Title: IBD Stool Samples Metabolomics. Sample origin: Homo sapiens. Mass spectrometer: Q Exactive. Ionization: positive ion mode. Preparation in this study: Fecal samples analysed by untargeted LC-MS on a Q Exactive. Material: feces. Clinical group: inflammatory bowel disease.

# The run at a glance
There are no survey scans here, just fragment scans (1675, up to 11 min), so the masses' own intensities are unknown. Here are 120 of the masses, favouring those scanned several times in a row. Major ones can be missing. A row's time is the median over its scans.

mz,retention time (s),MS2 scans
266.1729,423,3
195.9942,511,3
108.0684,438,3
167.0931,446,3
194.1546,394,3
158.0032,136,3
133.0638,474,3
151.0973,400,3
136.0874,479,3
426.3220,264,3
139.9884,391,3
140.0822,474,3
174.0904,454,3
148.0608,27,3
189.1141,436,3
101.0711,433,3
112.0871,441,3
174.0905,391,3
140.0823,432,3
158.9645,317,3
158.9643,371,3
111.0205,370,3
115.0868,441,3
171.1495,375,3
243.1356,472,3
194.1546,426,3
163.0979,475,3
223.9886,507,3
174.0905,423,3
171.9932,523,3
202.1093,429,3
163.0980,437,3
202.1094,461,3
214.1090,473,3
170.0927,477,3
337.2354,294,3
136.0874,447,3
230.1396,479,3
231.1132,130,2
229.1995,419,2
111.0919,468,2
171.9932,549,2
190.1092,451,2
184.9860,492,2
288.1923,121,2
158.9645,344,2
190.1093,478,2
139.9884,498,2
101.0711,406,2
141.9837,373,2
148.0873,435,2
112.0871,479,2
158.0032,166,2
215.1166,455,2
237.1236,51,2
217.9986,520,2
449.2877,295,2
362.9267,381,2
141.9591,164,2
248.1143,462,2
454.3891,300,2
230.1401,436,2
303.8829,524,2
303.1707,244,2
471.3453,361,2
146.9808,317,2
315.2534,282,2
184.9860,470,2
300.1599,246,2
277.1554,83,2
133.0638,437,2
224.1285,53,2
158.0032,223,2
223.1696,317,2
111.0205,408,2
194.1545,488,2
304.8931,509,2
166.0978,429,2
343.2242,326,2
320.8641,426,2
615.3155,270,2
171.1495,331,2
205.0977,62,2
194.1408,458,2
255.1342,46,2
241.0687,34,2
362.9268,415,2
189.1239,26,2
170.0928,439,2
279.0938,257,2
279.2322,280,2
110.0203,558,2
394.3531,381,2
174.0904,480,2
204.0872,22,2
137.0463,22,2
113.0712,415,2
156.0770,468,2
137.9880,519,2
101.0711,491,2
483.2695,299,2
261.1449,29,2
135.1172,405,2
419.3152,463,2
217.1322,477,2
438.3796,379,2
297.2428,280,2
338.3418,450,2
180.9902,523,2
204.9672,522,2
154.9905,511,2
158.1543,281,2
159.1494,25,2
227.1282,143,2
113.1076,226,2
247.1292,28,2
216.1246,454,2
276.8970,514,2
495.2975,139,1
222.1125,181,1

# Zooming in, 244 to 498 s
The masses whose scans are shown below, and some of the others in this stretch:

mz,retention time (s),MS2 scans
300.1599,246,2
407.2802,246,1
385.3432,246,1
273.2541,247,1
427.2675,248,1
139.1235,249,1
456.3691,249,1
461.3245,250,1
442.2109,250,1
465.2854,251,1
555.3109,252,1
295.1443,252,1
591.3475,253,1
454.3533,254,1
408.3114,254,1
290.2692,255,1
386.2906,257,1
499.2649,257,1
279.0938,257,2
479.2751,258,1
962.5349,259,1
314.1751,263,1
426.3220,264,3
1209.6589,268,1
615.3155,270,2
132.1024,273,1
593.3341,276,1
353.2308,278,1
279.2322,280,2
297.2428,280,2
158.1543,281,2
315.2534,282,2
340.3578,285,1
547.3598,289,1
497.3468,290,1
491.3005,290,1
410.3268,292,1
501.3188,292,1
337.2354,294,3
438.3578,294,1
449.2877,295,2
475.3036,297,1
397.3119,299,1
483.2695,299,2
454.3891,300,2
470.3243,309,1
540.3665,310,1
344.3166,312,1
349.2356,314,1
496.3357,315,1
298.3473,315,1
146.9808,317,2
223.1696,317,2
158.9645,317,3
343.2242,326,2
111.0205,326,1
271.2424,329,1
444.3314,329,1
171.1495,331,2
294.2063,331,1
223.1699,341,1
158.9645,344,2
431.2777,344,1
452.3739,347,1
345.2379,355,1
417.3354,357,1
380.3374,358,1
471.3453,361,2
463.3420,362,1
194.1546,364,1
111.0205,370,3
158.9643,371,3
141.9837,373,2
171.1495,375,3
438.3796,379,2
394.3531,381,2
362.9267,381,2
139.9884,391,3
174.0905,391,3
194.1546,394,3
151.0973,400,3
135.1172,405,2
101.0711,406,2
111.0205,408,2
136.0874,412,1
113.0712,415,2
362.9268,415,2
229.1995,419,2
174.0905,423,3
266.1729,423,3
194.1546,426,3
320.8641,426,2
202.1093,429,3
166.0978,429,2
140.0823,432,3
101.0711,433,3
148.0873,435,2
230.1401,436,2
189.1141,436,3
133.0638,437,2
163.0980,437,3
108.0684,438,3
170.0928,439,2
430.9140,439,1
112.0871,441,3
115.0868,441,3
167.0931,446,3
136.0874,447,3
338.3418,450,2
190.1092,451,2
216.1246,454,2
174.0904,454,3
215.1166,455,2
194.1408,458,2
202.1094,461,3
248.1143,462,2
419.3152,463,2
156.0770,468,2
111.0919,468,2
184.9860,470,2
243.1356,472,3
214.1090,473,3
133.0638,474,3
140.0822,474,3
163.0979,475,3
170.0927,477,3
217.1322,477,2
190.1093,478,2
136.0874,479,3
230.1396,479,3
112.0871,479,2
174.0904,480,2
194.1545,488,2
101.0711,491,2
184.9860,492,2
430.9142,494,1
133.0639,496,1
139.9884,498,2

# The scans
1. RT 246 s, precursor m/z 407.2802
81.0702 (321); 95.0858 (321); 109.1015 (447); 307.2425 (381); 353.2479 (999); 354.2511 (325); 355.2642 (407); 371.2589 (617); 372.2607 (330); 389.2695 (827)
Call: Composition C24H39O5+; not identified further. (p = 1.00). Class: Steroids and steroid derivatives.
Annotated peaks:
m/z 389.2695 C24H37O4+
m/z 371.2589 C24H35O3+
m/z 353.2479 C24H33O2+
m/z 307.2425 C23H31+
m/z 109.1015 C8H13+
m/z 95.0858 C7H11+
m/z 81.0702 C6H9+

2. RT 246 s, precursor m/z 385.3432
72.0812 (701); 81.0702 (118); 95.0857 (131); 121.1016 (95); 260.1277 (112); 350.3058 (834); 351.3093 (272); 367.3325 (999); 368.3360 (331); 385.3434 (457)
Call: C22H45N2O3+; most likely C22H44N2O3 as [M+H]+. No structure assigned. (p = 0.97).
Annotated peaks:
m/z 385.3434 C22H45N2O3+ precursor
m/z 367.3325 C22H43N2O2+
m/z 350.3058 C22H40NO2+
m/z 121.1016 C9H13+
m/z 95.0857 C7H11+
m/z 81.0702 C6H9+
m/z 72.0812 C4H10N+

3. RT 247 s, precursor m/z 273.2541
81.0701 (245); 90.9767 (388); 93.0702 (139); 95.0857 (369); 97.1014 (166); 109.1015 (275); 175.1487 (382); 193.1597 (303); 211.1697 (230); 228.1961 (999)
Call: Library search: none. No confident formula. Precursor loses C2H7N to 228.1961. Small ions: 109.1015 C8H13+, 97.1014 C7H13+, 95.0857 C7H11+, 81.0701 C6H9+.

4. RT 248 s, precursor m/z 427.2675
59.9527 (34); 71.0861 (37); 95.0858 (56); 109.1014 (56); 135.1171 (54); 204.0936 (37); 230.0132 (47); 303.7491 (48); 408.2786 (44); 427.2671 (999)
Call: Composition C21H40NaO7+; not identified further. Another ion of the same compound would help confirm this.

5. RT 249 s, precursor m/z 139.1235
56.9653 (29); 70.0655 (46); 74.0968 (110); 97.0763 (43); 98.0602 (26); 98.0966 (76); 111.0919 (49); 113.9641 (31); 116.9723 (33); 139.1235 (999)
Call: Best ion formula, uncertain: C8H15N2+. The call may need more than this one scan. (p = 0.73).
Annotated peaks:
m/z 139.1235 C8H15N2+ precursor
m/z 111.0919 C6H11N2+
m/z 98.0966 C6H12N+
m/z 97.0763 C5H9N2+
m/z 74.0968 C4H12N+
m/z 70.0655 C4H8N+

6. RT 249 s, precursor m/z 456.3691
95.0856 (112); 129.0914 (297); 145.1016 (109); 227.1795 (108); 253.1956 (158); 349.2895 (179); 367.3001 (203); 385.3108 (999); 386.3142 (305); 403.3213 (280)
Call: [M+NH4]+ of C26H46O5; a weak lead is CC(O)C(O)CCC(C)C1CCC2C3C(O)CC4CC(O)CCC4(C)C3CC(O)C12C or something close to it. (p = 0.52). Class: Steroids and steroid derivatives.
Annotated peaks:
m/z 403.3213 C26H43O3+
m/z 385.3108 C26H41O2+
m/z 367.3001 C26H39O+
m/z 227.1795 C17H23+
m/z 145.1016 C11H13+
m/z 129.0914 C7H13O2+
m/z 95.0856 C7H11+
Candidates for C26H46O5 [M+NH4]+, with the chance of each:
22% CC(O)C(O)CCC(C)C1CCC2C3C(O)CC4CC(O)CCC4(C)C3CC(O)C12C
13% CC(CCC(O)CCO)C1CCC2C3C(O)CC4CC(O)CCC4(C)C3CC(O)C12C
65% something else

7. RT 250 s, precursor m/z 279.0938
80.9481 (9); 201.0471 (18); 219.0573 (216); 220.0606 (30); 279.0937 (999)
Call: Best ion formula, uncertain: C18H16OP+.

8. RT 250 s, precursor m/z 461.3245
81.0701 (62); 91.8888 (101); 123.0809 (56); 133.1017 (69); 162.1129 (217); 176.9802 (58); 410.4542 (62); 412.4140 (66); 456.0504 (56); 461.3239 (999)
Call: Elutes with scan 6, and together they fit one molecule, C26H46O5, as [M+NH4]+ there and [M+Na]+ here. That would make the ion C26H46NaO5+.

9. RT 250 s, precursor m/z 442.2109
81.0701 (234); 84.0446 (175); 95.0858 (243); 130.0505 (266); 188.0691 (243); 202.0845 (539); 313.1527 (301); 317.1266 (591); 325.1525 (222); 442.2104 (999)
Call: Best ion formula, uncertain: C25H29N3NaO3+. (p = 0.74).
Annotated peaks:
m/z 442.2104 C25H29N3NaO3+ precursor
m/z 325.1525 C17H22N2NaO3+
m/z 317.1266 C18H18N2NaO2+
m/z 313.1527 C16H22N2NaO3+
m/z 202.0845 C10H13NNaO2+
m/z 188.0691 C9H11NNaO2+
m/z 130.0505 C5H8NO3+
m/z 95.0858 C7H11+
m/z 84.0446 C4H6NO+
m/z 81.0701 C6H9+

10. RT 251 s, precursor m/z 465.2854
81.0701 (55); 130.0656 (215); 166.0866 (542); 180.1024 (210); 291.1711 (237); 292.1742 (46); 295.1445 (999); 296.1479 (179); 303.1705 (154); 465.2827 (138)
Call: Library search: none. No confident formula. Small ions: 166.0866 C9H12NO2+, 130.0656 C9H8N+, 81.0701 C6H9+.

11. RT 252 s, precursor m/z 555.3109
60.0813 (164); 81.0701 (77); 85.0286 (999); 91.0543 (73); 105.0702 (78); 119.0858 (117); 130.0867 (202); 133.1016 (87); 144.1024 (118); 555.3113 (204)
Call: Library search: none. Ranked ion formulas (unconfirmed): C28H47N2O7S+, score 0.61. Assuming C28H47N2O7S+: fragments: 144.1024 C7H14NO2+, 133.1016 C10H13+, 130.0867 C6H12NO2+, 119.0858 C9H11+, 105.0702 C8H9+, 91.0543 C7H7+, 85.0286 C4H5O2+, 81.0701 C6H9+, 60.0813 C3H10N+.

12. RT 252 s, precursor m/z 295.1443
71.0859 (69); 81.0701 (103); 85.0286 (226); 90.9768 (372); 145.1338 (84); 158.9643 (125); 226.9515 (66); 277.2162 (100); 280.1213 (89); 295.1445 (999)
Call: Best ion formula, uncertain: C18H19N2O2+. The call may need more than this one scan. (p = 0.52).
Annotated peaks:
m/z 295.1445 C18H19N2O2+ precursor
m/z 280.1213 C17H16N2O2+•
m/z 85.0286 C4H5O2+
m/z 81.0701 C6H9+
m/z 71.0859 C5H11+

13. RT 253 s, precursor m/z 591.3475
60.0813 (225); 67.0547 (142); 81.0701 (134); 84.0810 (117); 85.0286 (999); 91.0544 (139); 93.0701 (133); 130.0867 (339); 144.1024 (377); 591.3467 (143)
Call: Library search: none. Ranked ion formulas (unconfirmed): C32H51N2O6S+, score 0.61. Assuming C32H51N2O6S+: assigned product ions: 144.1024 C7H14NO2+, 130.0867 C6H12NO2+, 93.0701 C7H9+, 91.0544 C7H7+, 85.0286 C4H5O2+, 84.0810 C5H10N+, 81.0701 C6H9+, 67.0547 C5H7+, 60.0813 C3H10N+.

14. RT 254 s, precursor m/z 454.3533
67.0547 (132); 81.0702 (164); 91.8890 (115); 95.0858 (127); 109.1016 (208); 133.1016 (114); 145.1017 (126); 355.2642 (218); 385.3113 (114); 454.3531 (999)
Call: Best ion formula, uncertain: C26H48NO5+. (p = 0.64).
Annotated peaks:
m/z 454.3531 C26H48NO5+ precursor
m/z 355.2642 C24H35O2+
m/z 145.1017 C11H13+
m/z 133.1016 C10H13+
m/z 109.1016 C8H13+
m/z 95.0858 C7H11+
m/z 81.0702 C6H9+
m/z 67.0547 C5H7+

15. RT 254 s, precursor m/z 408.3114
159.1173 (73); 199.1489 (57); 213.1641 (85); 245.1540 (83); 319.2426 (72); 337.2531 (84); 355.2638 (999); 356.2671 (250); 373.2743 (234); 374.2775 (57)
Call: [M+NH4]+ of C24H38O4; a weak lead is 7alpha-hydroxy-3-oxo-5beta-cholan-24-oate, CC(CCC(=O)O)C1CCC2C3C(O)CC4CC(=O)CCC4(C)C3CCC12C or something close to it. (p = 0.68). Class: Steroids and steroid derivatives.
Annotated peaks:
m/z 373.2743 C24H37O3+
m/z 355.2638 C24H35O2+
m/z 337.2531 C24H33O+
m/z 319.2426 C24H31+
m/z 213.1641 C16H21+
m/z 199.1489 C15H19+
m/z 159.1173 C12H15+

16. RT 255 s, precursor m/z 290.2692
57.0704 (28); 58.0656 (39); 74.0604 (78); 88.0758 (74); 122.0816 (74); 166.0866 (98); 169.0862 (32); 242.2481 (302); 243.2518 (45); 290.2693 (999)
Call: C16H36NO3+; most likely C16H35NO3 as [M+H]+. No structure assigned. (p = 0.87). Class: Organonitrogen compounds.
Annotated peaks:
m/z 290.2693 C16H36NO3+ precursor
m/z 242.2481 C15H32NO+
m/z 122.0816 C4H12NO3+
m/z 88.0758 C4H10NO+
m/z 74.0604 C3H8NO+
m/z 58.0656 C3H8N+
m/z 57.0704 C4H9+
Candidates for C16H35NO3 [M+H]+, with the chance of each:
49% N,N-bis(2-hydroxyethyl)dodecan-1-amine oxide, CCCCCCCCCCCC[N+]([O-])(CCO)CCO
51% something else

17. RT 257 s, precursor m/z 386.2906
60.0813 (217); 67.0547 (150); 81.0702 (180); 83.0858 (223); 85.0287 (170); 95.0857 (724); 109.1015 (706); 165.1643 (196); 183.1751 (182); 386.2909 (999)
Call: C21H40NO5+; most likely C21H39NO5 as [M+H]+. No structure assigned. (p = 0.83).
Annotated peaks:
m/z 386.2909 C21H40NO5+ precursor
m/z 183.1751 C12H23O+
m/z 165.1643 C12H21+
m/z 109.1015 C8H13+
m/z 95.0857 C7H11+
m/z 85.0287 C4H5O2+
m/z 83.0858 C6H11+
m/z 81.0702 C6H9+
m/z 67.0547 C5H7+
m/z 60.0813 C3H10N+

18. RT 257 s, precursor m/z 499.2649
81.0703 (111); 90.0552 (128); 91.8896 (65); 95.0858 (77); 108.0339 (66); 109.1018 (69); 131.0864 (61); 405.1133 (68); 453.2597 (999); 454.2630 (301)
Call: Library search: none. No confident formula. Precursor loses CH2O2 to 453.2597. Small ions: 109.1018 C8H13+, 95.0858 C7H11+, 90.0552 C3H8NO2+, 81.0703 C6H9+.

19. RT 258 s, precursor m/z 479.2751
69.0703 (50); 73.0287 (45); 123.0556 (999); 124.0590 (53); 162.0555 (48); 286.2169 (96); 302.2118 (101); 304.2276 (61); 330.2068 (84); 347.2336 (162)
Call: Best ion formula, uncertain: C25H39N2O7+. (p = 0.59).
Annotated peaks:
m/z 347.2336 C20H31N2O3+
m/z 330.2068 C20H28NO3+
m/z 304.2276 C19H30NO2+
m/z 302.2118 C19H28NO2+
m/z 286.2169 C19H28NO+
m/z 162.0555 C9H8NO2+
m/z 123.0556 C6H7N2O+
m/z 73.0287 C3H5O2+
m/z 69.0703 C5H9+

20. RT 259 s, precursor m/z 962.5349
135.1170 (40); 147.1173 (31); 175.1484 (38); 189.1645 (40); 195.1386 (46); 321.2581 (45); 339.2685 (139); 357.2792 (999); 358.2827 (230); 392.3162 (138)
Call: Likely CC(CCC(=O)O)C1CCC2C3CCC4CC(OS(=O)(=O)O)CCC4(C)C3CC(O)C12C or a close isomer (C24H40O7S, [2M+NH4]+). (p = 0.77). Class: Steroids and steroid derivatives. Another ion of the same compound would help confirm this.
Annotated peaks:
m/z 392.3162 C24H42NO3+
m/z 357.2792 C24H37O2+
m/z 339.2685 C24H35O+
m/z 321.2581 C24H33+
m/z 195.1386 C12H19O2+
m/z 189.1645 C14H21+
m/z 135.1170 C10H15+

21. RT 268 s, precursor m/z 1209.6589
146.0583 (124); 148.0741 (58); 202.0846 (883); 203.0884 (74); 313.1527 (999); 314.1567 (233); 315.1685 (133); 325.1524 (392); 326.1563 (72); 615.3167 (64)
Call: Best ion formula, uncertain: C68H89N8O12+. Another ion of the same compound would help confirm this. (p = 0.73).
Annotated peaks:
m/z 315.1685 C14H19N8O+
m/z 313.1527 C14H17N8O+
m/z 202.0846 C8H8N7+

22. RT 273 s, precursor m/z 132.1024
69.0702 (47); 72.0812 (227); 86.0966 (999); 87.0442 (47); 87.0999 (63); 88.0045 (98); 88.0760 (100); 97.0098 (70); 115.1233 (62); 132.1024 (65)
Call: [M+H]+ of C6H13NO2; a weak lead is Leucine, CC(C)CC(N)C(=O)O or something close to it. (p = 0.68). Class: Carboxylic acids and derivatives.
Annotated peaks:
m/z 132.1024 C6H14NO2+ precursor
m/z 88.0760 C4H10NO+
m/z 87.0442 C4H7O2+
m/z 86.0966 C5H12N+
m/z 72.0812 C4H10N+
m/z 69.0702 C5H9+

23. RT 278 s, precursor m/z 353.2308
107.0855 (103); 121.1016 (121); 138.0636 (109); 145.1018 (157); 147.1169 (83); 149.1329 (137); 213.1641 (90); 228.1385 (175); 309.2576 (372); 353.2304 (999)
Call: Best ion formula, uncertain: C18H34NaO5+. This scan alone may not settle the call.

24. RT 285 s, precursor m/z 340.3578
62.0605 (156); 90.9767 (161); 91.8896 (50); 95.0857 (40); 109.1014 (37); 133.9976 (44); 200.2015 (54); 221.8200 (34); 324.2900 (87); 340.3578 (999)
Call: Best ion formula, uncertain: C22H46NO+. This scan alone may not settle the call.

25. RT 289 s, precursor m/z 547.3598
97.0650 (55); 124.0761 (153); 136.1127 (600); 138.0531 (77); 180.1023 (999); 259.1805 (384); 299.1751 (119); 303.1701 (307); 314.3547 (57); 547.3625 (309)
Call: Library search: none. No confident formula. Small ions: 136.1127 C9H14N+, 124.0761 C7H10NO+, 97.0650 C6H9O+.

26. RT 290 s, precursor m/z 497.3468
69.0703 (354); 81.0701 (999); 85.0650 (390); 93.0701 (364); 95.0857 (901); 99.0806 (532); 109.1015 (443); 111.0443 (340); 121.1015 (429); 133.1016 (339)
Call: Best ion formula, uncertain: C28H49O7+. This scan alone may not settle the call. (p = 0.68).
Annotated peaks:
m/z 133.1016 C10H13+
m/z 121.1015 C9H13+
m/z 111.0443 C6H7O2+
m/z 109.1015 C8H13+
m/z 99.0806 C6H11O+
m/z 95.0857 C7H11+
m/z 93.0701 C7H9+
m/z 85.0650 C5H9O+
m/z 81.0701 C6H9+
m/z 69.0703 C5H9+

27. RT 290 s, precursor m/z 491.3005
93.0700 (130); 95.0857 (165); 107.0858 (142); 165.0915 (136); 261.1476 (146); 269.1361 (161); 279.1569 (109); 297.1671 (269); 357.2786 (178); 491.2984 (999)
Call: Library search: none. No confident formula. Small ions: 165.0915 C10H13O2+, 107.0858 C8H11+, 95.0857 C7H11+, 93.0700 C7H9+.

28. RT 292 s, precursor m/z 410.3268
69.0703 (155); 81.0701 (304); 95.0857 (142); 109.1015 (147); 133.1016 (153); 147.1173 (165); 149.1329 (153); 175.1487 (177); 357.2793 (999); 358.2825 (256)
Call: Likely Deoxycholic acid, CC(CCC(=O)O)C1CCC2C3CCC4CC(O)CCC4(C)C3CC(O)C12C or a close isomer (C24H40O4, [M+NH4]+). (p = 0.81). Class: Steroids and steroid derivatives.
Annotated peaks:
m/z 357.2793 C24H37O2+
m/z 175.1487 C13H19+
m/z 149.1329 C11H17+
m/z 147.1173 C11H15+
m/z 133.1016 C10H13+
m/z 109.1015 C8H13+
m/z 95.0857 C7H11+
m/z 81.0701 C6H9+
m/z 69.0703 C5H9+
Candidates for C24H40O4 [M+NH4]+, with the chance of each:
40% Deoxycholic acid, CC(CCC(=O)O)C1CCC2C3CCC4CC(O)CCC4(C)C3CC(O)C12C
8% Hyodeoxycholic acid, CC(CCC(=O)O)C1CCC2C3CC(O)C4CC(O)CCC4(C)C3CCC12C
8% ChenoDeoxyCholic acid, CC(CCC(=O)O)C1CCC2C3C(O)CC4CC(O)CCC4(C)C3CCC12C
4% CC(CCC(=O)O)C1CCC2C3CCC4CC(O)CCC4(C)C3C(O)CC12C
4% 11beta,12beta-Dihydroxy-5beta-cholan-24-oic Acid, CC(CCC(=O)O)C1CCC2C3CCC4CCCCC4(C)C3C(O)C(O)C12C
36% something else

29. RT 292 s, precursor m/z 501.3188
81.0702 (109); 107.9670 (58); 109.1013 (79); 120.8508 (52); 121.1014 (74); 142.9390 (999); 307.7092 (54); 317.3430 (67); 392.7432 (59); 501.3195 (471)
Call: Best ion formula, uncertain: C28H46NaO6+. Another ion of the same compound would help confirm this. Some main peaks are unassigned, so the spectrum may be mixed.

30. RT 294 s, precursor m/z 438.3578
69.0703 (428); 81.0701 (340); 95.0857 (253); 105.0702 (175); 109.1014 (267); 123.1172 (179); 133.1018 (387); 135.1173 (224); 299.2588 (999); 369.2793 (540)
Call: Best ion formula, uncertain: C26H48NO4+. This scan alone may not settle the call. (p = 0.78).
Annotated peaks:
m/z 299.2588 C18H35O3+
m/z 135.1173 C10H15+
m/z 133.1018 C10H13+
m/z 123.1172 C9H15+
m/z 109.1014 C8H13+
m/z 105.0702 C8H9+
m/z 95.0857 C7H11+
m/z 81.0701 C6H9+
m/z 69.0703 C5H9+

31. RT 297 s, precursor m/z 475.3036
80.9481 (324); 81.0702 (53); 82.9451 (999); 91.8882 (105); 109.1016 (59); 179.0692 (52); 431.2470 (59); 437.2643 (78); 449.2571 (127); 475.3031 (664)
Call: Best ion formula, uncertain: C26H44NaO6+. Another ion of the same compound would help confirm this. Some main peaks are unassigned, so the spectrum may be mixed.

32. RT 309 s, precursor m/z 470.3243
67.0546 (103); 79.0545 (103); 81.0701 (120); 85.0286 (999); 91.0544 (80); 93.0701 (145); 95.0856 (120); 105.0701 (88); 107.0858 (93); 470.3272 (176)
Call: Best ion formula, uncertain: C27H45NNaO4+. Another ion of the same compound would help confirm this. (p = 0.77).
Annotated peaks:
m/z 470.3272 C27H45NNaO4+ precursor
m/z 107.0858 C8H11+
m/z 105.0701 C8H9+
m/z 95.0856 C7H11+
m/z 93.0701 C7H9+
m/z 91.0544 C7H7+
m/z 85.0286 C4H5O2+
m/z 81.0701 C6H9+
m/z 79.0545 C6H7+
m/z 67.0546 C5H7+

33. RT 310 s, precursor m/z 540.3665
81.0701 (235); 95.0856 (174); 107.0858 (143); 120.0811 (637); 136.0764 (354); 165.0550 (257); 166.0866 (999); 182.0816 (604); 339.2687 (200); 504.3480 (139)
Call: [M+H]+ of C33H49NO5; a weak lead is tyrosinolithocholic acid, CC(CCC(=O)NC(Cc1ccc(O)cc1)C(=O)O)C1CCC2C3CCC4CC(O)CCC4(C)C3CCC12C or something close to it. (p = 0.52). Class: Steroids and steroid derivatives.
Annotated peaks:
m/z 504.3480 C33H46NO3+
m/z 339.2687 C24H35O+
m/z 182.0816 C9H12NO3+
m/z 166.0866 C9H12NO2+
m/z 165.0550 C9H9O3+
m/z 136.0764 C8H10NO+
m/z 120.0811 C8H10N+
m/z 107.0858 C8H11+
m/z 95.0856 C7H11+
m/z 81.0701 C6H9+
Candidates for C33H49NO5 [M+H]+, with the chance of each:
32% tyrosinolithocholic acid, CC(CCC(=O)NC(Cc1ccc(O)cc1)C(=O)O)C1CCC2C3CCC4CC(O)CCC4(C)C3CCC12C
4% CC(CCC(=O)NC(Cc1ccc(O)cc1)C(=O)O)C1CCC2C3C(O)CC4CCCCC4(C)C3CCC12C (in silico)
64% something else

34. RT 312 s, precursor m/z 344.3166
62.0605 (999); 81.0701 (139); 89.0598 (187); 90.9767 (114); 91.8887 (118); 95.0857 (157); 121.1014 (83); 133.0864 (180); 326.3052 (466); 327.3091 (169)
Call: [M+H]+ of C20H41NO3; a weak lead is 12-hydroxy-N-(2-hydroxyethyl)octadecanamide, CCCCCCC(O)CCCCCCCCCCC(=O)NCCO or something close to it. (p = 0.52). Class: Organonitrogen compounds.
Annotated peaks:
m/z 326.3052 C20H40NO2+
m/z 121.1014 C9H13+
m/z 95.0857 C7H11+
m/z 81.0701 C6H9+
m/z 62.0605 C2H8NO+

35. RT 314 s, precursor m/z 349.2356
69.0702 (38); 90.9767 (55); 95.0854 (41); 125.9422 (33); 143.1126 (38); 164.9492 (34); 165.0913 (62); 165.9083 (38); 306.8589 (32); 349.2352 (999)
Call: Composition C19H34NaO4+; not identified further. Another ion of the same compound would help confirm this.

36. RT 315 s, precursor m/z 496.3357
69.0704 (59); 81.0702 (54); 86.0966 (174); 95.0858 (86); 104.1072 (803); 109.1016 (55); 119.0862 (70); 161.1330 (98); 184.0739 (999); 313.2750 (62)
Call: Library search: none. No confident formula. Small ions: 161.1330 C12H17+, 119.0862 C9H11+, 109.1016 C8H13+, 104.1072 C5H14NO+, 95.0858 C7H11+, 86.0966 C5H12N+, 81.0702 C6H9+, 69.0704 C5H9+.

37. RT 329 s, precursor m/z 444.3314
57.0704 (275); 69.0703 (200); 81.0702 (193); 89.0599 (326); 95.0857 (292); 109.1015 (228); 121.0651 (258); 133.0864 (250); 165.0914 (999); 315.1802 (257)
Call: [M+NH4]+ of C24H42O6; best candidate, uncertain: CC(C)(C)CC(C)(C)c1ccc(OCCOCCOCCOCCOCCO)cc1. This scan alone may not settle the call. (p = 0.64).
Annotated peaks:
m/z 315.1802 C16H27O6+
m/z 165.0914 C10H13O2+
m/z 121.0651 C8H9O+
m/z 109.1015 C8H13+
m/z 95.0857 C7H11+
m/z 81.0702 C6H9+
m/z 69.0703 C5H9+
m/z 57.0704 C4H9+
Candidates for C24H42O6 [M+NH4]+, with the chance of each:
64% CC(C)(C)CC(C)(C)c1ccc(OCCOCCOCCOCCOCCO)cc1
36% something else

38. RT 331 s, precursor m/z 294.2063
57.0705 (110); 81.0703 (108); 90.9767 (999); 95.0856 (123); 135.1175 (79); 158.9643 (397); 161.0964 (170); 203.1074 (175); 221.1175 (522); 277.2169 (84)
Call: C17H28NO3+; most likely C17H24O3 as [M+NH4]+. No structure assigned. Some main peaks are unassigned, so the spectrum may be mixed.

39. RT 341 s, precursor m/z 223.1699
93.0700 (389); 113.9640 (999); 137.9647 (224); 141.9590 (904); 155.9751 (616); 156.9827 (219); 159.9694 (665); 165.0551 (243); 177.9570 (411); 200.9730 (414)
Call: C14H23O2+; most likely C14H22O2 as [M+H]+. No structure assigned. Some main peaks are unassigned, so the spectrum may be mixed.

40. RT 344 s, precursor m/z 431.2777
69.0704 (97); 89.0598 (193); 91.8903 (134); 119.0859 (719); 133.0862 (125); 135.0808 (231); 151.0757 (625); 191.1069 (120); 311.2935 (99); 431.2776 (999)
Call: Likely cholic acid, CC(CCC(=O)O)C1CCC2C3C(O)CC4CC(O)CCC4(C)C3CC(O)C12C or a close isomer (C24H40O5, [M+Na]+). (p = 0.84). Class: Steroids and steroid derivatives. Another ion of the same compound would help confirm this.
Annotated peaks:
m/z 431.2776 C24H40NaO5+ precursor
m/z 191.1069 C12H15O2+
m/z 151.0757 C9H11O2+
m/z 135.0808 C9H11O+
m/z 119.0859 C9H11+
m/z 69.0704 C5H9+

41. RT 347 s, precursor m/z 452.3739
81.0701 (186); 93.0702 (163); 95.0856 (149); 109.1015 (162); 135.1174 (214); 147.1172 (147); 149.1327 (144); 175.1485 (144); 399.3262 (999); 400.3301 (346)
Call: C27H50NO4+; most likely C27H46O4 as [M+NH4]+. No structure assigned. (p = 0.89). Class: Steroids and steroid derivatives.
Annotated peaks:
m/z 399.3262 C27H43O2+
m/z 175.1485 C13H19+
m/z 149.1327 C11H17+
m/z 147.1172 C11H15+
m/z 135.1174 C10H15+
m/z 109.1015 C8H13+
m/z 95.0856 C7H11+
m/z 93.0702 C7H9+
m/z 81.0701 C6H9+
Candidates for C27H46O4 [M+NH4]+, with the chance of each:
29% 3beta,7beta-Dihydroxy-5beta-cholestan-26-oic acid, CC(CCCC(C)C1CCC2C3C(O)CC4CC(O)CCC4(C)C3CCC12C)C(=O)O
10% 3beta,12alpha-Dihydroxy-5beta-cholestan-26-oic acid, CC(CCCC(C)C1CCC2C3CCC4CC(O)CCC4(C)C3CC(O)C12C)C(=O)O
61% something else

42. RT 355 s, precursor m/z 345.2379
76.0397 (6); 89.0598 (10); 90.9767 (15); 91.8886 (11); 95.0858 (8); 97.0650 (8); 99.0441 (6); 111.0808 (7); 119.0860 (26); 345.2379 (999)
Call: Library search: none. No confident formula. Small ions: 119.0860 C9H11+, 111.0808 C7H11O+, 99.0441 C5H7O2+, 97.0650 C6H9O+, 95.0858 C7H11+, 89.0598 C4H9O2+, 76.0397 C2H6NO2+.

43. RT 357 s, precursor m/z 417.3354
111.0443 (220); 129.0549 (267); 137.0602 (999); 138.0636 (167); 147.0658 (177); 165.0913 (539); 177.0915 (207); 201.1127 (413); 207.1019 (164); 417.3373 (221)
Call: Best ion formula, uncertain: C27H45O3+. (p = 0.69).
Annotated peaks:
m/z 417.3373 C27H45O3+ precursor
m/z 207.1019 C12H15O3+
m/z 177.0915 C11H13O2+
m/z 165.0913 C10H13O2+
m/z 137.0602 C8H9O2+
m/z 129.0549 C6H9O3+
m/z 111.0443 C6H7O2+

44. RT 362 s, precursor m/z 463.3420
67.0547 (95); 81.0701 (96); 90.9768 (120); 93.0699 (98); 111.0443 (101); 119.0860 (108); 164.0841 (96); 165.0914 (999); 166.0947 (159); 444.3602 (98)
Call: Best ion formula, uncertain: C28H47O5+. (p = 0.59).
Annotated peaks:
m/z 165.0914 C10H13O2+
m/z 119.0860 C9H11+
m/z 111.0443 C6H7O2+
m/z 93.0699 C7H9+
m/z 81.0701 C6H9+
m/z 67.0547 C5H7+

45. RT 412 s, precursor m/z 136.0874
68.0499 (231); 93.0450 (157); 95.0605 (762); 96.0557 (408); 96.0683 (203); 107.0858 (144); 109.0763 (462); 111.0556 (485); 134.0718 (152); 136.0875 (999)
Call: Best ion formula, uncertain: C7H10N3+. (p = 0.82).
Annotated peaks:
m/z 136.0875 C7H10N3+ precursor
m/z 109.0763 C6H9N2+
m/z 96.0557 C4H6N3+
m/z 95.0605 C5H7N2+
m/z 93.0450 C5H5N2+
m/z 68.0499 C4H6N+

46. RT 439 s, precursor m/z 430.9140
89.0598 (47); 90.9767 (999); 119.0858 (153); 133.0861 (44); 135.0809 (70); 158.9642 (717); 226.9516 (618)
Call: Reads as salt cluster ion. (p = 0.84)

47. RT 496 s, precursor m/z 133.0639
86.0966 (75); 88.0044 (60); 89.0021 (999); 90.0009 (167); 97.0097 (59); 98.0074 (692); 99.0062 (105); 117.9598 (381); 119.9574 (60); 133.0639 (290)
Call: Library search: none. No confident formula. Small ions: 86.0966 C5H12N+.

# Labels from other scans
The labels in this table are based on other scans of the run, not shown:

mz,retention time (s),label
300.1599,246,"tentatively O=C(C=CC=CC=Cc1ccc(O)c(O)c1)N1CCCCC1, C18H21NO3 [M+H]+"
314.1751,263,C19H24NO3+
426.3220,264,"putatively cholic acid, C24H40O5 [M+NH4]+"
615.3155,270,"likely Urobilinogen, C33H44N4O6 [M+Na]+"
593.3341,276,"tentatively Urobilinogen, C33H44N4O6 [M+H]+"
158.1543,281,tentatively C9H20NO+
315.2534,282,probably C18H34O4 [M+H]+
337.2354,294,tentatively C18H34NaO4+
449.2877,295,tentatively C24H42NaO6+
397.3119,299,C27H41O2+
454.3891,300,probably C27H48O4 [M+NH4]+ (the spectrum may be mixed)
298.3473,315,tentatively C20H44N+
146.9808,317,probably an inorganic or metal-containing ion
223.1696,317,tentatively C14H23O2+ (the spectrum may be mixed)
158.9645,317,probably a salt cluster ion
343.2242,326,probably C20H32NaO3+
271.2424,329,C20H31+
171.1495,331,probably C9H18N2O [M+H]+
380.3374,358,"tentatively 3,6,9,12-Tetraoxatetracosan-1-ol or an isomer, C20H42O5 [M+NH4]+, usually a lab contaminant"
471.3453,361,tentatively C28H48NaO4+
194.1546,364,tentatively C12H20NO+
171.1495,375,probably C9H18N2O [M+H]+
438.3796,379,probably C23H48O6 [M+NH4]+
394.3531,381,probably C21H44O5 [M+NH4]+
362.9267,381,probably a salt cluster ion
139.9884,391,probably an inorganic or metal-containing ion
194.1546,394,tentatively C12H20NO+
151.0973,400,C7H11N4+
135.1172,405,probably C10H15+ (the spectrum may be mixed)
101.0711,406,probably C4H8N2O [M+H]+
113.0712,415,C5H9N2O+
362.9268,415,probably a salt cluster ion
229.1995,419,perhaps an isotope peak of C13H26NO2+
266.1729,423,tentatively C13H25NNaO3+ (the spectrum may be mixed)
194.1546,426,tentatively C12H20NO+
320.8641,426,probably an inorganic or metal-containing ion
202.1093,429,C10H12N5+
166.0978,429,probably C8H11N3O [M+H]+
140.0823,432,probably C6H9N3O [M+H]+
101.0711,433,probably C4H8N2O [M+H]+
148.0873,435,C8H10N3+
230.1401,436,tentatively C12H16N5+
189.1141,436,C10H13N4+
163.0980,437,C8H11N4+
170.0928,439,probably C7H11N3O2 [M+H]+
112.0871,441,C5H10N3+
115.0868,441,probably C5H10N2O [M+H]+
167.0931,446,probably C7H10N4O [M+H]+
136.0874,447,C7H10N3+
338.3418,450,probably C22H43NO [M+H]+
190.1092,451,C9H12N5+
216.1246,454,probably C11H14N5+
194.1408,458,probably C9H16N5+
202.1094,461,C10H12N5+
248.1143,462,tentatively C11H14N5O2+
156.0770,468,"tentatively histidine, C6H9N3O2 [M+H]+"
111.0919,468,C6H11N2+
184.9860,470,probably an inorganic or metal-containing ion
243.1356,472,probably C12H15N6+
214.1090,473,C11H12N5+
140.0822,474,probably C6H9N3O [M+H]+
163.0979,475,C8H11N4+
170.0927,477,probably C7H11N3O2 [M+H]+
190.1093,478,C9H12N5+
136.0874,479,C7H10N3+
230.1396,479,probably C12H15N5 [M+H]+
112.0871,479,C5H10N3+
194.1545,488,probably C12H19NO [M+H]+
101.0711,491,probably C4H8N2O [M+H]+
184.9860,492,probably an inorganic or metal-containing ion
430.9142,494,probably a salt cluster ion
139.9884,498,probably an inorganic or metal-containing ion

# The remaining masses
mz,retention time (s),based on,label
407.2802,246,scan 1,C24H39O5+
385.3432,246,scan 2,probably C22H44N2O3 [M+H]+
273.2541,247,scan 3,unassigned
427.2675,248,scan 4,probably C21H40NaO7+
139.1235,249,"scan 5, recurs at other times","tentatively C8H15N2+ (perhaps background, or a peak's tail)"
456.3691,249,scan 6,"tentatively CC(O)C(O)CCC(C)C1CCC2C3C(O)CC4CC(O)CCC4(C)C3CC(O)C12C or an isomer, C26H46O5 [M+NH4]+"
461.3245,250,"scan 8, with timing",probably [M+Na]+ of the molecule that gives 456.3691 (C26H46O5)
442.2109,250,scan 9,tentatively C25H29N3NaO3+
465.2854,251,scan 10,unassigned
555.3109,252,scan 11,unassigned
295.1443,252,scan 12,tentatively C18H19N2O2+
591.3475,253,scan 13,unassigned
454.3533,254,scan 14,tentatively C26H48NO5+
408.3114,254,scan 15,"tentatively 7alpha-hydroxy-3-oxo-5beta-cholan-24-oate or an isomer, C24H38O4 [M+NH4]+"
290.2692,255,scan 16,probably C16H35NO3 [M+H]+
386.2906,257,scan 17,probably C21H39NO5 [M+H]+
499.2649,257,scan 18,unassigned
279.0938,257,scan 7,tentatively C18H16OP+
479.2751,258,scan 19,tentatively C25H39N2O7+
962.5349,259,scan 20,"likely CC(CCC(=O)O)C1CCC2C3CCC4CC(OS(=O)(=O)O)CCC4(C)C3CC(O)C12C or an isomer, C24H40O7S [2M+NH4]+"
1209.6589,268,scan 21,tentatively C68H89N8O12+
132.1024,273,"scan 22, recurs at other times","tentatively Leucine or an isomer, C6H13NO2 [M+H]+ (perhaps background, or a peak's tail)"
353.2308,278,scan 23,tentatively C18H34NaO5+
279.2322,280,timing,probably [M+H-2H2O]+ of the molecule that gives 315.2534 (C18H34O4)
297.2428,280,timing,probably [M+H-H2O]+ of the molecule that gives 315.2534 (C18H34O4)
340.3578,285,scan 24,tentatively C22H46NO+
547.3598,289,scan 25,unassigned
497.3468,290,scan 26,tentatively C28H49O7+
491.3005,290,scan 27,unassigned
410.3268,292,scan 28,"likely Deoxycholic acid or an isomer, C24H40O4 [M+NH4]+"
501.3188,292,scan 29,tentatively C28H46NaO6+ (the spectrum may be mixed)
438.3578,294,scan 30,tentatively C26H48NO4+
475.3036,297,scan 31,tentatively C26H44NaO6+ (the spectrum may be mixed)
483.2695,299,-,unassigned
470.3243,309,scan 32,tentatively C27H45NNaO4+
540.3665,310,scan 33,"tentatively tyrosinolithocholic acid or an isomer, C33H49NO5 [M+H]+"
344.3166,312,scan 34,"tentatively 12-hydroxy-N-(2-hydroxyethyl)octadecanamide or an isomer, C20H41NO3 [M+H]+"
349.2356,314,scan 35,probably C19H34NaO4+
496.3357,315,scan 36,unassigned
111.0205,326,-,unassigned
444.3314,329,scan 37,"tentatively CC(C)(C)CC(C)(C)c1ccc(OCCOCCOCCOCCOCCO)cc1, C24H42O6 [M+NH4]+, usually a lab contaminant"
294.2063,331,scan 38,probably C17H24O3 [M+NH4]+ (the spectrum may be mixed)
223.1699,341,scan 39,probably C14H22O2 [M+H]+ (the spectrum may be mixed)
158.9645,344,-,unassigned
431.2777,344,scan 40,"likely cholic acid or an isomer, C24H40O5 [M+Na]+"
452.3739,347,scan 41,probably C27H46O4 [M+NH4]+
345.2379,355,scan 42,unassigned
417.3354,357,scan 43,tentatively C27H45O3+
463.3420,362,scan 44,tentatively C28H47O5+
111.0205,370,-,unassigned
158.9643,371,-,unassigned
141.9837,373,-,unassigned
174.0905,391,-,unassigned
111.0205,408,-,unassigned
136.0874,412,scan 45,tentatively C7H10N3+
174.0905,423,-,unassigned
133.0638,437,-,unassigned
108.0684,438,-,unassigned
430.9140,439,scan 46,probably a salt cluster ion
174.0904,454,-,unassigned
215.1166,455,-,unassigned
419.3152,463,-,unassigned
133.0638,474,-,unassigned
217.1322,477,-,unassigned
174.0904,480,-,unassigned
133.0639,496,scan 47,unassigned

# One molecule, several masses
- At 249 s, 2 masses probably come from one molecule, tentatively CC(O)C(O)CCC(C)C1CCC2C3C(O)CC4CC(O)CCC4(C)C3CC(O)C12C or an isomer (C26H46O5): 456.3691 [M+NH4]+ and 461.3245 [M+Na]+.
- At 282 s, 3 masses probably come from one molecule, C18H34O4: 315.2534 [M+H]+, 297.2428 [M+H-H2O]+ and 279.2322 [M+H-2H2O]+.